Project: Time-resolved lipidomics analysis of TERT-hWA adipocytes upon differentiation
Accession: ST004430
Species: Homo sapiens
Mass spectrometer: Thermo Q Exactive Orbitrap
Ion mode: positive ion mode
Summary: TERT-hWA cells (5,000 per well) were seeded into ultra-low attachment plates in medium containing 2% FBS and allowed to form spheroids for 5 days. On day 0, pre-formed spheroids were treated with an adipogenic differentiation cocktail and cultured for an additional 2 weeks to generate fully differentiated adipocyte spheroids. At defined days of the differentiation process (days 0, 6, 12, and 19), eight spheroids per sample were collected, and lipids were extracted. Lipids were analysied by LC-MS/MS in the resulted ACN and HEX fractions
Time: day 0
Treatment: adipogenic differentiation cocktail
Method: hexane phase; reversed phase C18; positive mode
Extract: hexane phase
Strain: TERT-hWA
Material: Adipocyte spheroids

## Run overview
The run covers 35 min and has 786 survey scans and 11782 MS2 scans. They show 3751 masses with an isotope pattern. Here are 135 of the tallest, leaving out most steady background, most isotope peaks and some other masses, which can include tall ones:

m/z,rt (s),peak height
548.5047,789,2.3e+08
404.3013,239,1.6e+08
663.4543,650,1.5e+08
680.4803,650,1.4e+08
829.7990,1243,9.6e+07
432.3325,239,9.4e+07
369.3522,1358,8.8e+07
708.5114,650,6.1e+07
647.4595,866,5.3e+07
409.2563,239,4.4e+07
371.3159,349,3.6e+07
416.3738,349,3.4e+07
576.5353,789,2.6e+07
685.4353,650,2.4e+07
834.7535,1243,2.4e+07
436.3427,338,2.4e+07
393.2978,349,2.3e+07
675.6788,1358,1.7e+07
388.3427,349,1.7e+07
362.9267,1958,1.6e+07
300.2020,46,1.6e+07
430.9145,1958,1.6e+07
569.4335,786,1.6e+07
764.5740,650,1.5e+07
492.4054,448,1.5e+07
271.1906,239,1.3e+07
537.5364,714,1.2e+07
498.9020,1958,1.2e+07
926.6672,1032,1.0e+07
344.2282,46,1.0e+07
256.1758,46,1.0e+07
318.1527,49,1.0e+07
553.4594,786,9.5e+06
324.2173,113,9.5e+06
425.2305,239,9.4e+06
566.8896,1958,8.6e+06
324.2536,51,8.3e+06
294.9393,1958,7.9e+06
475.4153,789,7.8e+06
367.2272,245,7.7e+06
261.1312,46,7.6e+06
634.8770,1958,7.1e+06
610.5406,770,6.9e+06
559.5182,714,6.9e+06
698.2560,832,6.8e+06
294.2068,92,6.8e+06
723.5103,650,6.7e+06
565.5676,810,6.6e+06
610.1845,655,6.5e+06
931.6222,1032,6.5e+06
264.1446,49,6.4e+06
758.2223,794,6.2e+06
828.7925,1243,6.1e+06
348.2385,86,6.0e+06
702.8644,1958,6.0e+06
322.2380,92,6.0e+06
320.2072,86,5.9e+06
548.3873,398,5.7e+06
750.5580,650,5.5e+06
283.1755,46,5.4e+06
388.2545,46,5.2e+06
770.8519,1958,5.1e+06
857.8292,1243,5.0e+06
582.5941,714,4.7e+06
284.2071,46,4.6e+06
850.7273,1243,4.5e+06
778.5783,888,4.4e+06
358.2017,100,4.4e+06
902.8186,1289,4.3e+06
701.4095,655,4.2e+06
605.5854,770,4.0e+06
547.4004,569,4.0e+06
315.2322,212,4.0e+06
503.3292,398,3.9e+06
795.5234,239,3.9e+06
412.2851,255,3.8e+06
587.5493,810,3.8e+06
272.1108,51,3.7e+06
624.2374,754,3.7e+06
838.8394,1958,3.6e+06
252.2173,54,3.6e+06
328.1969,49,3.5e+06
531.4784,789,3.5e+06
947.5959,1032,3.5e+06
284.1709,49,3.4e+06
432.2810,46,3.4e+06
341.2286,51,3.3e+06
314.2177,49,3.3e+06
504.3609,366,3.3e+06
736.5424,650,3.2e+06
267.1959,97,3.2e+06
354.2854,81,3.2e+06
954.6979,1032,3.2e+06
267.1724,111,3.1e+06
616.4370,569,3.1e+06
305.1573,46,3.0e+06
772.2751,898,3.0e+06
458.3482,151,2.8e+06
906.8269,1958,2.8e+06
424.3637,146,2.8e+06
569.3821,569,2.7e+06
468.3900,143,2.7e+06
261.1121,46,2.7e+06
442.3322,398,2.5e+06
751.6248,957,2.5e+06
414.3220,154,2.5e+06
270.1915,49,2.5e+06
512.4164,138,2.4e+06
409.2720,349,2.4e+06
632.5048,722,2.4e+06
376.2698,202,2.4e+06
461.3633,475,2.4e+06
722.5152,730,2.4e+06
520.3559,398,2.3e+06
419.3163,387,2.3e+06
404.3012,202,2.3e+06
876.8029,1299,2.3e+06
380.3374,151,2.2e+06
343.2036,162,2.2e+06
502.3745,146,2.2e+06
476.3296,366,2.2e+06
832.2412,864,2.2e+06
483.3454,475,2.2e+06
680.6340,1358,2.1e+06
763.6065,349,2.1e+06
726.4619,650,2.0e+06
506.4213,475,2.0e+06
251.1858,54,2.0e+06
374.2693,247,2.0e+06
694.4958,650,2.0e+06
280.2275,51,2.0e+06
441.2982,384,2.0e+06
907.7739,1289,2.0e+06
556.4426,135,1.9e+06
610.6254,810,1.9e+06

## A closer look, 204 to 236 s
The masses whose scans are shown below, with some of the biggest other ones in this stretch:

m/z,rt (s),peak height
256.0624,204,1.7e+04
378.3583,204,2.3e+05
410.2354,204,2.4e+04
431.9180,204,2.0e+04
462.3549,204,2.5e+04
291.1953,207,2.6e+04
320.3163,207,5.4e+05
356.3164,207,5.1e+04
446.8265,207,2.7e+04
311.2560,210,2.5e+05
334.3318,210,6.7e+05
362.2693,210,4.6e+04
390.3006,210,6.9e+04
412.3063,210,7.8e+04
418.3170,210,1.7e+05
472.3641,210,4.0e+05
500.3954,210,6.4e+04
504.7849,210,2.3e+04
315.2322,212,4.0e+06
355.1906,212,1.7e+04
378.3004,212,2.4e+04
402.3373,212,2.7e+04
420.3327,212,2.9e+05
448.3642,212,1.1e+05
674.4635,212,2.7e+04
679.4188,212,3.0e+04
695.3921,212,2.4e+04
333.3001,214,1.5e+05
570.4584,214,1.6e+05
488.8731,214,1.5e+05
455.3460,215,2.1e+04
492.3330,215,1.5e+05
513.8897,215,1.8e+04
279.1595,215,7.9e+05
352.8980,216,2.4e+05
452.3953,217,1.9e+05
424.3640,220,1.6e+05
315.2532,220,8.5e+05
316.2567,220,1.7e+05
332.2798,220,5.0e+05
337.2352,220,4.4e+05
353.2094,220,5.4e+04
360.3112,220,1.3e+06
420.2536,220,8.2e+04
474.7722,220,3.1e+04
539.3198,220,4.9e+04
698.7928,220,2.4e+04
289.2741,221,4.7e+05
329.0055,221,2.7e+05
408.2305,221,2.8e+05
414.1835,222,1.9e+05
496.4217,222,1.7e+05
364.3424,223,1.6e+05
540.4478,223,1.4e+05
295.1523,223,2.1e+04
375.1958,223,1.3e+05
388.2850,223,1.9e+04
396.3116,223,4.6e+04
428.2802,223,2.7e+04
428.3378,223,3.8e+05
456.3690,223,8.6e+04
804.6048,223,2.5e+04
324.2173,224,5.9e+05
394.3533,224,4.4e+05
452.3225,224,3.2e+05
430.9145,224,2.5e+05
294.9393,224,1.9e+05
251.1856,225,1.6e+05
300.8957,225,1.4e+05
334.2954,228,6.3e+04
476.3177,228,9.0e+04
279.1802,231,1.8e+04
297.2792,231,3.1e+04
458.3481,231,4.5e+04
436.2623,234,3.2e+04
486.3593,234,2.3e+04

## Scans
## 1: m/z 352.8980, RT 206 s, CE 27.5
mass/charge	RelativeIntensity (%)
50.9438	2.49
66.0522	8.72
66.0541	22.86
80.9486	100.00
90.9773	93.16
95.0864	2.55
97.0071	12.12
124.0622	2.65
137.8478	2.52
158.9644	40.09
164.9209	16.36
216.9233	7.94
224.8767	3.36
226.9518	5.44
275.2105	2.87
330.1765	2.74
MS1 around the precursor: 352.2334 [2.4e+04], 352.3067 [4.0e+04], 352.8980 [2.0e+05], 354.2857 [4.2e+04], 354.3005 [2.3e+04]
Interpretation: Reads as inorganic or metal-containing ion. Estimated probability 0.80.

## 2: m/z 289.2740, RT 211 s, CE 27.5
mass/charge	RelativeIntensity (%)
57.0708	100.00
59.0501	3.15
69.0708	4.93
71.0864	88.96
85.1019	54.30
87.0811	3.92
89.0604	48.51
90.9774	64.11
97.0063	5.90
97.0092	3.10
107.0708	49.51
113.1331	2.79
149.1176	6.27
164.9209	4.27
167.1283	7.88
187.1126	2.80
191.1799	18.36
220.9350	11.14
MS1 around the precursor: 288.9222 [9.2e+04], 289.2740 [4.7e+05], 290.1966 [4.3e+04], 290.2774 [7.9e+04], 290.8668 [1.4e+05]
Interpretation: Ion C17H37O3+, likely [M+H]+ of C17H36O3; structure open. Estimated probability 0.98.
Fragment ions:
m/z 57.0708 C4H9+
m/z 69.0708 C5H9+
m/z 71.0864 C5H11+
m/z 85.1019 C6H13+
m/z 107.0708 C4H11O3+ (C13H26 lost)
m/z 149.1176 C7H17O3+ (C10H20 lost)
m/z 191.1799 C14H23+

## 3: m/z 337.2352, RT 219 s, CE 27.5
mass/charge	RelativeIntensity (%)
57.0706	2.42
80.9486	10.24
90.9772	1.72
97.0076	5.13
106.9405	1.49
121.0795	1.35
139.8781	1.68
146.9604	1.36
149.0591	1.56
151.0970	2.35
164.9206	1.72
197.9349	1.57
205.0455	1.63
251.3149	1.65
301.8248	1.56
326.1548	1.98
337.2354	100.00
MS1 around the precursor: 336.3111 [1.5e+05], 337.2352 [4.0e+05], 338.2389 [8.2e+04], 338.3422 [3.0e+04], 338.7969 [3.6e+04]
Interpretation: Ion formula C18H34NaO4+; adduct and structure open. Another ion of the same compound would help confirm this.

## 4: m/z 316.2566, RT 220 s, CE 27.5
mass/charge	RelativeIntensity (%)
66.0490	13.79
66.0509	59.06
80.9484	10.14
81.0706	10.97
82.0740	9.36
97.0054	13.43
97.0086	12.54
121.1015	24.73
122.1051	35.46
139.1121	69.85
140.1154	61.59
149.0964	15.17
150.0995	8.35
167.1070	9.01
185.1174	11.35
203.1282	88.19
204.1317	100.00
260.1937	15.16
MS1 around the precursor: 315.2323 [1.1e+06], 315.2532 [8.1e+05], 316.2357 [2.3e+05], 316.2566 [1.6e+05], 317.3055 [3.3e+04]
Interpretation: Ion formula C18H35O4+; adduct and structure open. The selected precursor is its M+1 isotope peak. The spectrum may be mixed.

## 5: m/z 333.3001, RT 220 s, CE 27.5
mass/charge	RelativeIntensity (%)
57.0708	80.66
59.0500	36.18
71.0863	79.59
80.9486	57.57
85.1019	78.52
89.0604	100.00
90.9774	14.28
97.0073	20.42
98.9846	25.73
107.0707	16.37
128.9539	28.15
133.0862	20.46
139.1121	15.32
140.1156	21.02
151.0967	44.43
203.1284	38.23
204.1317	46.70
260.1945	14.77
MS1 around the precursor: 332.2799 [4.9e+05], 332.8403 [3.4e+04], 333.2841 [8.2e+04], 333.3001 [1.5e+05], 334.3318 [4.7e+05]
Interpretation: [M+H]+ of C19H40O4; probably 2-[2-(2-tridecoxyethoxy)ethoxy]ethanol, CCCCCCCCCCCCCOCCOCCOCCO or a near isomer. Estimated probability 0.71. The spectrum may be mixed.
Fragment ions:
m/z 57.0708 C4H9+
m/z 59.0500 C3H7O+
m/z 71.0863 C5H11+
m/z 85.1019 C6H13+
m/z 107.0707 C4H11O3+
m/z 139.1121 C9H15O+
m/z 151.0967 C6H15O4+ (C13H26 lost)

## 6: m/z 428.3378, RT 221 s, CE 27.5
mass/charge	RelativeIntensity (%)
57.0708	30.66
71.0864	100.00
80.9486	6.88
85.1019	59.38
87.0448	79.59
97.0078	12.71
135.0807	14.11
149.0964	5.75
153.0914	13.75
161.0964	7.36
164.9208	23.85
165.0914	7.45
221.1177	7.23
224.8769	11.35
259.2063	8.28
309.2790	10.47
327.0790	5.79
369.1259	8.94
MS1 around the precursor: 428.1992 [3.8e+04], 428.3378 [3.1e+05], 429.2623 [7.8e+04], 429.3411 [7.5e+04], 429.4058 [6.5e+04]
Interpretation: Ion C24H46NO5+, likely [M+NH4]+ of C24H42O5; structure open. Estimated probability 0.74.
Fragment ions:
m/z 57.0708 C4H9+
m/z 71.0864 C5H11+
m/z 85.1019 C6H13+
m/z 87.0448 C4H7O2+
m/z 135.0807 C9H11O+
m/z 149.0964 C10H13O+
m/z 153.0914 C9H13O2+
m/z 161.0964 C11H13O+
m/z 165.0914 C10H13O2+
m/z 221.1177 C13H17O3+
m/z 309.2790 C20H37O2+ (C4H9NO3 lost)

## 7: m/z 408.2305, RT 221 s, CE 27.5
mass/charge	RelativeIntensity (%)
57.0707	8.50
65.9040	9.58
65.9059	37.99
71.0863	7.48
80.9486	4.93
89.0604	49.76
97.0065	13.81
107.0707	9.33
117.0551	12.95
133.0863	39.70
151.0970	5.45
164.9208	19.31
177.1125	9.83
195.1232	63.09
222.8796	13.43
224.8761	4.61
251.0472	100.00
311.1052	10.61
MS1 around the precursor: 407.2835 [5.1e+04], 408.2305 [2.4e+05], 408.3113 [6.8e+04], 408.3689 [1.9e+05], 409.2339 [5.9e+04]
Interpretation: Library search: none. No formula scored well. By mass alone: 151.0970 C6H15O4+, 133.0863 C6H13O3+, 117.0551 C5H9O3+, 107.0707 C4H11O3+, 89.0604 C4H9O2+. Possible markers: 133.0863 (polyethylene glycol unit), 89.0604 (polyethylene glycol unit). The spectrum may be mixed.

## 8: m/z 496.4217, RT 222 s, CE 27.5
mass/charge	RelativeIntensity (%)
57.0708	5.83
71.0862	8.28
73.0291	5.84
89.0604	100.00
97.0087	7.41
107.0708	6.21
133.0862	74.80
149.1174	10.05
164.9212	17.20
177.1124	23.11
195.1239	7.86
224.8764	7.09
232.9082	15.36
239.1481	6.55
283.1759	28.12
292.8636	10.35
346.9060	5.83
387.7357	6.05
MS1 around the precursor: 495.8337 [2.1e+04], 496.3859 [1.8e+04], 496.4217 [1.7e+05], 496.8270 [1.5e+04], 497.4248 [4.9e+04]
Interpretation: Ion C26H58NO7+, likely [M+NH4]+ of C26H54O7; structure open. Estimated probability 0.92.
Fragment ions:
m/z 57.0708 C4H9+
m/z 71.0862 C5H11+
m/z 73.0291 C3H5O2+
m/z 107.0708 C4H11O3+
m/z 149.1174 C7H17O3+
m/z 195.1239 C8H19O5+
m/z 283.1759 C12H27O7+

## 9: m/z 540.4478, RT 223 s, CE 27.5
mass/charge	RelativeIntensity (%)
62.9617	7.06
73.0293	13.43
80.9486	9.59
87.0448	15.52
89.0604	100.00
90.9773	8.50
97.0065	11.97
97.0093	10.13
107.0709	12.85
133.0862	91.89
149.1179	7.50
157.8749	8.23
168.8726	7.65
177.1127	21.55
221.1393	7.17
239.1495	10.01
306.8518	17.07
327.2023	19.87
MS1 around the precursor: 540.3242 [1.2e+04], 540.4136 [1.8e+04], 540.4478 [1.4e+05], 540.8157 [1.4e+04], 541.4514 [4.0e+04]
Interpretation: Tentatively CCCCCCCCCCCCCCOCCOCCOCCOCCOCCOCCOCCO or a related isomer (C28H58O8, [M+NH4]+). Estimated probability 0.52. Likely class: Organooxygen compounds.
Fragment ions:
m/z 73.0293 C3H5O2+
m/z 87.0448 C4H7O2+
m/z 107.0709 C4H11O3+
m/z 149.1179 C7H17O3+
m/z 239.1495 C10H23O6+
m/z 327.2023 C14H31O8+

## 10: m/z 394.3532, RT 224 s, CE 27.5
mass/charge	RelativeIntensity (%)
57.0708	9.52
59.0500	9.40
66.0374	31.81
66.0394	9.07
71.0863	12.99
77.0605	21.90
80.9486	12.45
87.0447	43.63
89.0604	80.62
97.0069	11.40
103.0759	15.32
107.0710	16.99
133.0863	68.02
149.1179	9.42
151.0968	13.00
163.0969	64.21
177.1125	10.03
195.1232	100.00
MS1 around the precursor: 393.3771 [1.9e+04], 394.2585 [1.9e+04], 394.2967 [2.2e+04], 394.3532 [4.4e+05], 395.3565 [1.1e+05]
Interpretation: Tentative composition C21H48NO5+. Estimated probability 0.66.
Fragment ions:
m/z 57.0708 C4H9+
m/z 59.0500 C3H7O+
m/z 71.0863 C5H11+
m/z 77.0605 C3H9O2+
m/z 87.0447 C4H7O2+
m/z 103.0759 C5H11O2+
m/z 107.0710 C4H11O3+
m/z 149.1179 C7H17O3+
m/z 151.0968 C6H15O4+
m/z 163.0969 C7H15O4+
m/z 195.1232 C8H19O5+ (C13H29N lost)
Structure candidates for C21H44O5 [M+NH4]+, most likely first:
2-[2-[2-(2-tridecoxyethoxy)ethoxy]ethoxy]ethanol, CCCCCCCCCCCCCOCCOCCOCCOCCO: 0.14
something else: 0.86

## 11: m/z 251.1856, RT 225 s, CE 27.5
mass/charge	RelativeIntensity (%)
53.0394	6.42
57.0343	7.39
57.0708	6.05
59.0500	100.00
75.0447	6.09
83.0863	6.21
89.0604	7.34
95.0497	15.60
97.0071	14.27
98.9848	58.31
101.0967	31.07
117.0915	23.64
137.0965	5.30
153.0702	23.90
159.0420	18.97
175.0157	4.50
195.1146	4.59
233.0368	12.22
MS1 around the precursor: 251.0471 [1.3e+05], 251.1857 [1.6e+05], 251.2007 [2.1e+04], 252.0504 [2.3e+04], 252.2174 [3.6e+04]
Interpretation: Ion C12H27O5+, likely [M+H]+ of C12H26O5; structure open. Estimated probability 0.97.
Fragment ions:
m/z 53.0394 C4H5+
m/z 57.0343 C3H5O+
m/z 57.0708 C4H9+ (C8H18O5 lost)
m/z 59.0500 C3H7O+ (C9H20O4 lost)
m/z 75.0447 C3H7O2+ (C9H20O3 lost)
m/z 83.0863 C6H11+
m/z 89.0604 C4H9O2+ (C8H18O3 lost)
m/z 95.0497 C6H7O+
m/z 101.0967 C6H13O+ (C6H14O4 lost)
m/z 117.0915 C6H13O2+ (C6H14O3 lost)
m/z 137.0965 C9H13O+
Structure candidates for C12H26O5 [M+H]+, most likely first:
Tetrapropylene glycol, CC(O)COC(C)COC(C)COC(C)CO: 0.31
1-[2-[2-(2-hydroxypropoxy)propoxy]propoxy]propan-2-ol, CC(O)COCC(C)OCC(C)OCC(C)O: 0.06
3-[3-[3-(3-hydroxypropoxy)propoxy]propoxy]propan-1-ol, OCCCOCCCOCCCOCCCO: 0.05
CC(O)COC(C)COCC(C)OCC(C)O: 0.03
something else: 0.55

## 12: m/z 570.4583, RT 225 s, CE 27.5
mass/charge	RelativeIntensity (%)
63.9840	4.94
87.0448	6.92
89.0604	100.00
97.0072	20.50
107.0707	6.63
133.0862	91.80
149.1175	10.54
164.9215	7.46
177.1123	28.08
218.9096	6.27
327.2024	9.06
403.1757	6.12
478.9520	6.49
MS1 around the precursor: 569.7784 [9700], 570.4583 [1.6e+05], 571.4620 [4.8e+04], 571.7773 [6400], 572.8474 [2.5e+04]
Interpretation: Ion C29H64NO9+, likely [M+NH4]+ of C29H60O9; structure open. Estimated probability 0.92. Likely class: Organooxygen compounds.
Fragment ions:
m/z 87.0448 C4H7O2+
m/z 89.0604 C4H9O2+
m/z 107.0707 C4H11O3+
m/z 133.0862 C6H13O3+
m/z 149.1175 C7H17O3+
m/z 177.1123 C8H17O4+
m/z 327.2024 C14H31O8+
Structure candidates for C29H60O9 [M+NH4]+, most likely first:
CCCCCCCCCCCC(C)OCCOCCOCCOCCOCCOCCOCCOCCO: 0.26
CCCCCCCCCCCCCOCCOCCOCCOCCOCCOCCOCCOCCO: 0.14
CCCCCCCCCCC(CC)OCCOCCOCCOCCOCCOCCOCCOCCO (in silico): 0.04
CCCCCCC(CCCCCC)OCCOCCOCCOCCOCCOCCOCCOCCO (in silico): 0.03
something else: 0.53

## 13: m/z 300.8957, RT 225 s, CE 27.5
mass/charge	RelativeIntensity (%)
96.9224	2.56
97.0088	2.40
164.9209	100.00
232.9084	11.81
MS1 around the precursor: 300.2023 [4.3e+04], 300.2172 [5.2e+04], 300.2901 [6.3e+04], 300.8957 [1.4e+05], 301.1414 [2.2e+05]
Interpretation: Reads as inorganic or metal-containing ion. Estimated probability 0.80. The spectrum may be mixed.

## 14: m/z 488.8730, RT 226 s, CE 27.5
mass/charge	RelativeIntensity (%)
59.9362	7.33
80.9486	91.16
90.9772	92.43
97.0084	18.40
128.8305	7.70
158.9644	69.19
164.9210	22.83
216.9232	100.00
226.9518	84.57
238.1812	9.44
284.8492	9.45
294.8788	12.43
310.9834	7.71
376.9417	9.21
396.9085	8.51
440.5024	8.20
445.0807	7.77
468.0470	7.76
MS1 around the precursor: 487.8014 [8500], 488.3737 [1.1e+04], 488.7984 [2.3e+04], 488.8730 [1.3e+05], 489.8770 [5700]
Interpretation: Reads as inorganic or metal-containing ion. Estimated probability 0.80.

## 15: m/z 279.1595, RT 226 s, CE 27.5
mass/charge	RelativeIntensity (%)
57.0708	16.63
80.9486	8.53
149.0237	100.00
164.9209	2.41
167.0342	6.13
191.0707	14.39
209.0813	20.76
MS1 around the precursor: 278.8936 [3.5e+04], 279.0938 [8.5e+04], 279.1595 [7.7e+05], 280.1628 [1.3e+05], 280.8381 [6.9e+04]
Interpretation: Ion C16H23O4+, likely [M+H]+ of C16H22O4; structure open. Estimated probability 0.95. Likely class: Benzene and substituted derivatives.
Fragment ions:
m/z 57.0708 C4H9+
m/z 149.0237 C8H5O3+ (C8H18O lost)
m/z 167.0342 C8H7O4+ (C8H16 lost)
m/z 191.0707 C11H11O3+ (C5H12O lost)
m/z 209.0813 C11H13O4+ (C5H10 lost)
Structure candidates for C16H22O4 [M+H]+, most likely first:
2-O-pentan-2-yl 1-O-propyl benzene-1,2-dicarboxylate, CCCOC(=O)c1ccccc1C(=O)OC(C)CCC: 0.06
Dibutyl phthalate, CCCCOC(=O)c1ccccc1C(=O)OCCCC: 0.04
Diisobutyl phthalate, CC(C)COC(=O)c1ccccc1C(=O)OCC(C)C: 0.03
something else: 0.87

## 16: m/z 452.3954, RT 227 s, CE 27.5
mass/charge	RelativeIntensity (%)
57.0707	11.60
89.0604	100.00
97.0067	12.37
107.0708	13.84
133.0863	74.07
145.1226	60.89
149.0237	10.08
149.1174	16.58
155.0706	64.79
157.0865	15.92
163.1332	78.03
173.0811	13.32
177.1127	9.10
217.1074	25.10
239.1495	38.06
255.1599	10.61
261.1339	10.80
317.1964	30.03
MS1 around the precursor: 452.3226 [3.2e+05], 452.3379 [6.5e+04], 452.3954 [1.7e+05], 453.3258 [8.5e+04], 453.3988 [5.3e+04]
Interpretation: Ion C24H54NO6+, likely [M+NH4]+ of C24H50O6; structure open. Estimated probability 0.78. The spectrum may be mixed.
Fragment ions:
m/z 57.0707 C4H9+
m/z 107.0708 C4H11O3+
m/z 145.1226 C8H17O2+
m/z 149.1174 C7H17O3+
m/z 155.0706 C8H11O3+
m/z 157.0865 C8H13O3+
m/z 163.1332 C8H19O3+
m/z 173.0811 C8H13O4+
m/z 239.1495 C10H23O6+
Structure candidates for C24H50O6 [M+NH4]+, most likely first:
CCCCCCCCCCCCCCOCCOCCOCCOCCOCCO: 0.19
CCCCCCCCCCOCCOCCOCCOCCOCCOCCCC: 0.09
something else: 0.72

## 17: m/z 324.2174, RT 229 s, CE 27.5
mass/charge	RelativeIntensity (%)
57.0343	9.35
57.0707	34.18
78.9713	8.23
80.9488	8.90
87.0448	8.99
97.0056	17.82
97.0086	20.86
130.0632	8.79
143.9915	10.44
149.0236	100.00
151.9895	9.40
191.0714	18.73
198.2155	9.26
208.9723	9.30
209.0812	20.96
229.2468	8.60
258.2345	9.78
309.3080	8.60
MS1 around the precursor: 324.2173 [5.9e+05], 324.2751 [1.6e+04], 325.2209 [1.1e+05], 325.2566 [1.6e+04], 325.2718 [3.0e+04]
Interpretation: Ion C18H30NO4+, likely [M+NH4]+ of C18H26O4; structure open. A better scan would help confirm this. Estimated probability 0.88.
Fragment ions:
m/z 57.0343 C3H5O+
m/z 57.0707 C4H9+
m/z 87.0448 C4H7O2+
m/z 149.0236 C8H5O3+
m/z 209.0812 C11H13O4+ (C7H17N lost)

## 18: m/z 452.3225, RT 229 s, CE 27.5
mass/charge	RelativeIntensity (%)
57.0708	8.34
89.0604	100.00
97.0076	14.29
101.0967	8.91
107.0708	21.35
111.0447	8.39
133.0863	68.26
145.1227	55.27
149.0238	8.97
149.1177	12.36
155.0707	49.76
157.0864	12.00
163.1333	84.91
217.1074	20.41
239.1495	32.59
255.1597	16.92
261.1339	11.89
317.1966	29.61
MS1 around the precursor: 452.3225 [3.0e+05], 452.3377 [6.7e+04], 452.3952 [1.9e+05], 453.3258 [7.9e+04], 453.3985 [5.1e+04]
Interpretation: Likely Bis[2-(2-butoxyethoxy)ethyl] hexandioate, CCCCOCCOCCOC(=O)CCCCC(=O)OCCOCCOCCCC (C22H42O8, [M+NH4]+). Estimated probability 0.71.
Fragment ions:
m/z 57.0708 C4H9+ (piece *CCCC)
m/z 89.0604 C4H9O2+
m/z 101.0967 C6H13O+ (piece *CCOCCCC)
m/z 107.0708 C4H11O3+
m/z 111.0447 C6H7O2+
m/z 133.0863 C6H13O3+
m/z 145.1227 C8H17O2+ (piece *CCOCCOCCCC)
m/z 149.0238 C8H5O3+
m/z 149.1177 C7H17O3+
m/z 155.0707 C8H11O3+
m/z 157.0864 C8H13O3+
m/z 163.1333 C8H19O3+ (piece *OCCOCCOCCCC)
m/z 217.1074 C10H17O5+
m/z 239.1495 C10H23O6+
Structure candidates for C22H42O8 [M+NH4]+, most likely first:
Bis[2-(2-butoxyethoxy)ethyl] hexandioate, CCCCOCCOCCOC(=O)CCCCC(=O)OCCOCCOCCCC: 0.71
something else: 0.29

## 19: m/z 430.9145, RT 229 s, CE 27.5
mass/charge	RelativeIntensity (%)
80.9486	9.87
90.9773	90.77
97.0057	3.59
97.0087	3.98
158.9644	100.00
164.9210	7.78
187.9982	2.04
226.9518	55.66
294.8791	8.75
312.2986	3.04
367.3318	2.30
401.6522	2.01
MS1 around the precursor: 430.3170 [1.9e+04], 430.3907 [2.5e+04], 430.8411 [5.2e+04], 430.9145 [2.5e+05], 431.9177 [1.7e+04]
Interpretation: Reads as salt cluster ion. Estimated probability 0.84.

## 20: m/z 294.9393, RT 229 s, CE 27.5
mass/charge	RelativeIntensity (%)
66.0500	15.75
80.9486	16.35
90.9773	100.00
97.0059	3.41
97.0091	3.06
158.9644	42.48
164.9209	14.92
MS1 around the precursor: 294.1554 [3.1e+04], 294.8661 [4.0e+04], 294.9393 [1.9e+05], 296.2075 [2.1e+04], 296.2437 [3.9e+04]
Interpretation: Reads as salt cluster ion. Estimated probability 0.80.

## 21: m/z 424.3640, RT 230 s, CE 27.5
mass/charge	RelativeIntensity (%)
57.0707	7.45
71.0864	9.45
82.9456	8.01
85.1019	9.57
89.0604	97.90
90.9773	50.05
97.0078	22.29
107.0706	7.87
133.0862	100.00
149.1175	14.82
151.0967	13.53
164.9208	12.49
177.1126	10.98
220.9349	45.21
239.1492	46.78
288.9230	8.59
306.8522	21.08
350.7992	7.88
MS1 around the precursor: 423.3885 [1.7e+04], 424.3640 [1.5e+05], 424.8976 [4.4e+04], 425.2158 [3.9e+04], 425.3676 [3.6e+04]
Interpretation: Tentatively Laureth-5, CCCCCCCCCCCCOCCOCCOCCOCCOCCO or a related isomer (C22H46O6, [M+NH4]+). Estimated probability 0.59. Likely class: Organooxygen compounds.
Fragment ions:
m/z 57.0707 C4H9+
m/z 71.0864 C5H11+
m/z 85.1019 C6H13+
m/z 107.0706 C4H11O3+
m/z 149.1175 C7H17O3+
m/z 151.0967 C6H15O4+
m/z 239.1492 C10H23O6+ (C12H27N lost)

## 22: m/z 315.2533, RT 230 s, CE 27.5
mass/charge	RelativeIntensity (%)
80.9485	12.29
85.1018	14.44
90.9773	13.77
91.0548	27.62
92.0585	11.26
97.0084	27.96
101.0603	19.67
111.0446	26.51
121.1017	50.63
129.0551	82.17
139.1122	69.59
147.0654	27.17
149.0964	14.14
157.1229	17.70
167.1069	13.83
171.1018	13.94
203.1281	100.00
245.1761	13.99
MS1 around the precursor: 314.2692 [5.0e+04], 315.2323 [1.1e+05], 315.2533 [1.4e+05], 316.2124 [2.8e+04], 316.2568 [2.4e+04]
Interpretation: Appears at about the same time as scan 3, and the two masses fit one molecule, C18H34O4, as [M+Na]+ there and [M+H]+ here. That would make the ion C18H35O4+.
Fragment ions:
m/z 85.1018 C6H13+
m/z 91.0548 C7H7+
m/z 101.0603 C5H9O2+
m/z 111.0446 C6H7O2+
m/z 121.1017 C9H13+
m/z 129.0551 C6H9O3+ (C12H26O lost)
m/z 139.1122 C9H15O+ (C9H20O3 lost)
m/z 147.0654 C6H11O4+ (C12H24 lost)
m/z 149.0964 C10H13O+
m/z 157.1229 C9H17O2+ (C9H18O2 lost)
m/z 167.1069 C10H15O2+
m/z 171.1018 C9H15O3+ (C9H20O lost)
m/z 203.1281 C10H19O4+ (C8H16 lost)
m/z 245.1761 C13H25O4+ (C5H10 lost)
Structure candidates for C18H34O4 [M+H]+, most likely first:
Dibutyl sebacate, CCCCOC(=O)CCCCCCCCC(=O)OCCCC: 0.09
bis(2-methylpropyl) decanedioate, CC(C)COC(=O)CCCCCCCCC(=O)OCC(C)C: 0.03
something else: 0.88

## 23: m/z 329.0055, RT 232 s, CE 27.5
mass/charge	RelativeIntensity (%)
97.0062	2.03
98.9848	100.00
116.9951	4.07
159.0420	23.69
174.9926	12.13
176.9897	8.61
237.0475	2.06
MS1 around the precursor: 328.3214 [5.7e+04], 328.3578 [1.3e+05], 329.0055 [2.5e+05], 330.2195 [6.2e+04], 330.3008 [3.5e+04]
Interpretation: Tentative composition C9H19Cl3O4P+. The selected precursor is its M+2 isotope peak.

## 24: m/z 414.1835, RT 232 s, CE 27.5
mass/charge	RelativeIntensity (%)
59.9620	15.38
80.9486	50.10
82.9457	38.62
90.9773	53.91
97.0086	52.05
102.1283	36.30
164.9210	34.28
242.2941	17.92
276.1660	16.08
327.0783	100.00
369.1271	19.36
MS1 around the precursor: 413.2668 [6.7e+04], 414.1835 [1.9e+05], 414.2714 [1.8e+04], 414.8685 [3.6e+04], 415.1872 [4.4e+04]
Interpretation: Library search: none. No formula scored well. Mass differences fit C2H7N to 369.1271. By mass alone: 102.1283 C6H16N+.

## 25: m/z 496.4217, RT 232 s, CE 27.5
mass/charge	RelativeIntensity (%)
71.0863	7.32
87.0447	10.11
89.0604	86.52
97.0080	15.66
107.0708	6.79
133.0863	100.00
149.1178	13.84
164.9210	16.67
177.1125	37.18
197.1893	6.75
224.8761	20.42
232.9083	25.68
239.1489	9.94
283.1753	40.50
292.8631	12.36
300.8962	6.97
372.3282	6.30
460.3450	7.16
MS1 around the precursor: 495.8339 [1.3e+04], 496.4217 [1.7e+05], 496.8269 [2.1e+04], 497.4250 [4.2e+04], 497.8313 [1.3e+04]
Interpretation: Ion C26H58NO7+, likely [M+NH4]+ of C26H54O7; structure open. Estimated probability 0.91.
Fragment ions:
m/z 71.0863 C5H11+
m/z 87.0447 C4H7O2+
m/z 107.0708 C4H11O3+
m/z 149.1178 C7H17O3+
m/z 239.1489 C10H23O6+
m/z 283.1753 C12H27O7+

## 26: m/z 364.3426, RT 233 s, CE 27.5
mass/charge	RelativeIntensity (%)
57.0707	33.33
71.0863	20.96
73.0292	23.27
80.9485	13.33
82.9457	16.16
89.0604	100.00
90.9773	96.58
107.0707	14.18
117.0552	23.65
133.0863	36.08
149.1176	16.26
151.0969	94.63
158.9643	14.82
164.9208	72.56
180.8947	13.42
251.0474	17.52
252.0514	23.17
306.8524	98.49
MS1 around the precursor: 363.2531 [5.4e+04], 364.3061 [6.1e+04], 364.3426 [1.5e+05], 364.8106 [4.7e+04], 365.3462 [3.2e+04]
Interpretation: Tentatively 2-[2-(2-tetradecoxyethoxy)ethoxy]ethanol, CCCCCCCCCCCCCCOCCOCCOCCO or a related isomer (C20H42O4, [M+NH4]+). Some main peaks are unassigned, so the spectrum may be mixed. The spectrum may be mixed.

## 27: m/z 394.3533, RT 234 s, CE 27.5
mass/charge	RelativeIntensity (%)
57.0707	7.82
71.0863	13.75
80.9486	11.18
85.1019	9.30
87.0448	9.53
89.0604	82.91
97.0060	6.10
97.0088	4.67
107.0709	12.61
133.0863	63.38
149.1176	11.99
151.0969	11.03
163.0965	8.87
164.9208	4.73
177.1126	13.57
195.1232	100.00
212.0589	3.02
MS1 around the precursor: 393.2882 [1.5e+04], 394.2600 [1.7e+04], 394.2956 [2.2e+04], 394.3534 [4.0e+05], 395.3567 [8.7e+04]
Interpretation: Ion C21H48NO5+, likely [M+NH4]+ of C21H44O5; structure open. Estimated probability 0.95. Likely class: Organooxygen compounds.
Fragment ions:
m/z 57.0707 C4H9+
m/z 71.0863 C5H11+
m/z 85.1019 C6H13+
m/z 87.0448 C4H7O2+
m/z 107.0709 C4H11O3+
m/z 149.1176 C7H17O3+
m/z 151.0969 C6H15O4+
m/z 163.0965 C7H15O4+
m/z 195.1232 C8H19O5+ (C13H29N lost)

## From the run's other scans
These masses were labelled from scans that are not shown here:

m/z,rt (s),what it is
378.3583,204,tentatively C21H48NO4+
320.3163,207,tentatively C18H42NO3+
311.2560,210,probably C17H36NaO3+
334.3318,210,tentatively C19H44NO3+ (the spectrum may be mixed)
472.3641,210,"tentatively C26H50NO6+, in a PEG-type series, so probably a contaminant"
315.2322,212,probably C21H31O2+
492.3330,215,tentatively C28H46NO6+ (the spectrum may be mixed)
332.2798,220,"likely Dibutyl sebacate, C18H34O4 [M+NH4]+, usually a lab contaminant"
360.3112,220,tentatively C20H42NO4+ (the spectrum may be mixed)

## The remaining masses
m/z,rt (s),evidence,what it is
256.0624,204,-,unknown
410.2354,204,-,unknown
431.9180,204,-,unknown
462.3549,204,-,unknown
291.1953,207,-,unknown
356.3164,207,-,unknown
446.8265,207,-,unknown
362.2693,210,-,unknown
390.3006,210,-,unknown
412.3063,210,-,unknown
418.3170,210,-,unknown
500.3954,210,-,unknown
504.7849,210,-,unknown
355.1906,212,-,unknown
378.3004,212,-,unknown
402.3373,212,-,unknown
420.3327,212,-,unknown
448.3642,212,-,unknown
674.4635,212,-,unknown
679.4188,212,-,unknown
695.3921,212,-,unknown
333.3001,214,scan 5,"likely 2-[2-(2-tridecoxyethoxy)ethoxy]ethanol or an isomer, C19H40O4 [M+H]+ (the spectrum may be mixed), usually a lab contaminant"
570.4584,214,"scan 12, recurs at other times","probably C29H60O9 [M+NH4]+ (perhaps background, or a peak's tail)"
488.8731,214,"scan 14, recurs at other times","probably an inorganic or metal-containing ion (perhaps background, or a peak's tail)"
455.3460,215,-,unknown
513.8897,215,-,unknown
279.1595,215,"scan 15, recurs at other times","probably C16H22O4 [M+H]+ (perhaps background, or a peak's tail)"
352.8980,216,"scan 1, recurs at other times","probably an inorganic or metal-containing ion (perhaps background, or a peak's tail)"
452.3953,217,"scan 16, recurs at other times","probably C24H50O6 [M+NH4]+ (the spectrum may be mixed) (perhaps background, or a peak's tail)"
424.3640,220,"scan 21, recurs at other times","tentatively Laureth-5 or an isomer, C22H46O6 [M+NH4]+, usually a lab contaminant (perhaps background, or a peak's tail)"
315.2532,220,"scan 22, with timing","probably [M+H]+ of the molecule that gives 332.2798 (likely Dibutyl sebacate), usually a lab contaminant"
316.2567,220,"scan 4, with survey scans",probably an isotope peak of 315.2532
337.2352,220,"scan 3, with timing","probably [M+Na]+ of the molecule that gives 332.2798 (likely Dibutyl sebacate), usually a lab contaminant"
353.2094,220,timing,"probably [M+K]+ of the molecule that gives 332.2798 (likely Dibutyl sebacate), usually a lab contaminant"
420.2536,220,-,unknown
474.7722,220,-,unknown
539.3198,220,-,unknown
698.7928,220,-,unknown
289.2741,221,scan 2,probably C17H36O3 [M+H]+
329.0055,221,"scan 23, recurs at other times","perhaps an isotope peak of C9H19Cl3O4P+ (perhaps background, or a peak's tail)"
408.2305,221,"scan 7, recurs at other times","unknown (perhaps background, or a peak's tail)"
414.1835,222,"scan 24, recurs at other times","unknown (perhaps background, or a peak's tail)"
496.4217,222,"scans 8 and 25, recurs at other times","probably C26H54O7 [M+NH4]+ (perhaps background, or a peak's tail)"
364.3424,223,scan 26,"tentatively 2-[2-(2-tetradecoxyethoxy)ethoxy]ethanol or an isomer, C20H42O4 [M+NH4]+ (the spectrum may be mixed), usually a lab contaminant"
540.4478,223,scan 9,"tentatively CCCCCCCCCCCCCCOCCOCCOCCOCCOCCOCCOCCO or an isomer, C28H58O8 [M+NH4]+, usually a lab contaminant"
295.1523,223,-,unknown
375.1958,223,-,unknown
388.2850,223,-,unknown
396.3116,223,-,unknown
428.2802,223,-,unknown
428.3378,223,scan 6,"probably C24H42O5 [M+NH4]+, in a PEG-type series, so probably a contaminant"
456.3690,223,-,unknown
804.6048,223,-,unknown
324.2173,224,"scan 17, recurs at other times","probably C18H26O4 [M+NH4]+ (perhaps background, or a peak's tail)"
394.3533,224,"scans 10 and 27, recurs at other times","probably C21H44O5 [M+NH4]+ (perhaps background, or a peak's tail)"
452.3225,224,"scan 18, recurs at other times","likely Bis[2-(2-butoxyethoxy)ethyl] hexandioate, C22H42O8 [M+NH4]+, usually a lab contaminant (perhaps background, or a peak's tail)"
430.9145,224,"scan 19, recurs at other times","probably a salt cluster ion (perhaps background, or a peak's tail)"
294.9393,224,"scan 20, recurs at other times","probably a salt cluster ion (perhaps background, or a peak's tail)"
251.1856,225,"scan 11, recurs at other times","probably C12H26O5 [M+H]+ (perhaps background, or a peak's tail)"
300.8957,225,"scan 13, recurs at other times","probably an inorganic or metal-containing ion (perhaps background, or a peak's tail)"
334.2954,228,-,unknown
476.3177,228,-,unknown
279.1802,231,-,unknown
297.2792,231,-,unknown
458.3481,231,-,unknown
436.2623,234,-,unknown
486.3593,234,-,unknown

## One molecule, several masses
- At 220 s, 4 masses probably come from one molecule, likely Dibutyl sebacate (C18H34O4), usually a lab contaminant: 332.2798 [M+NH4]+, 315.2532 [M+H]+, 337.2352 [M+Na]+ and 353.2094 [M+K]+.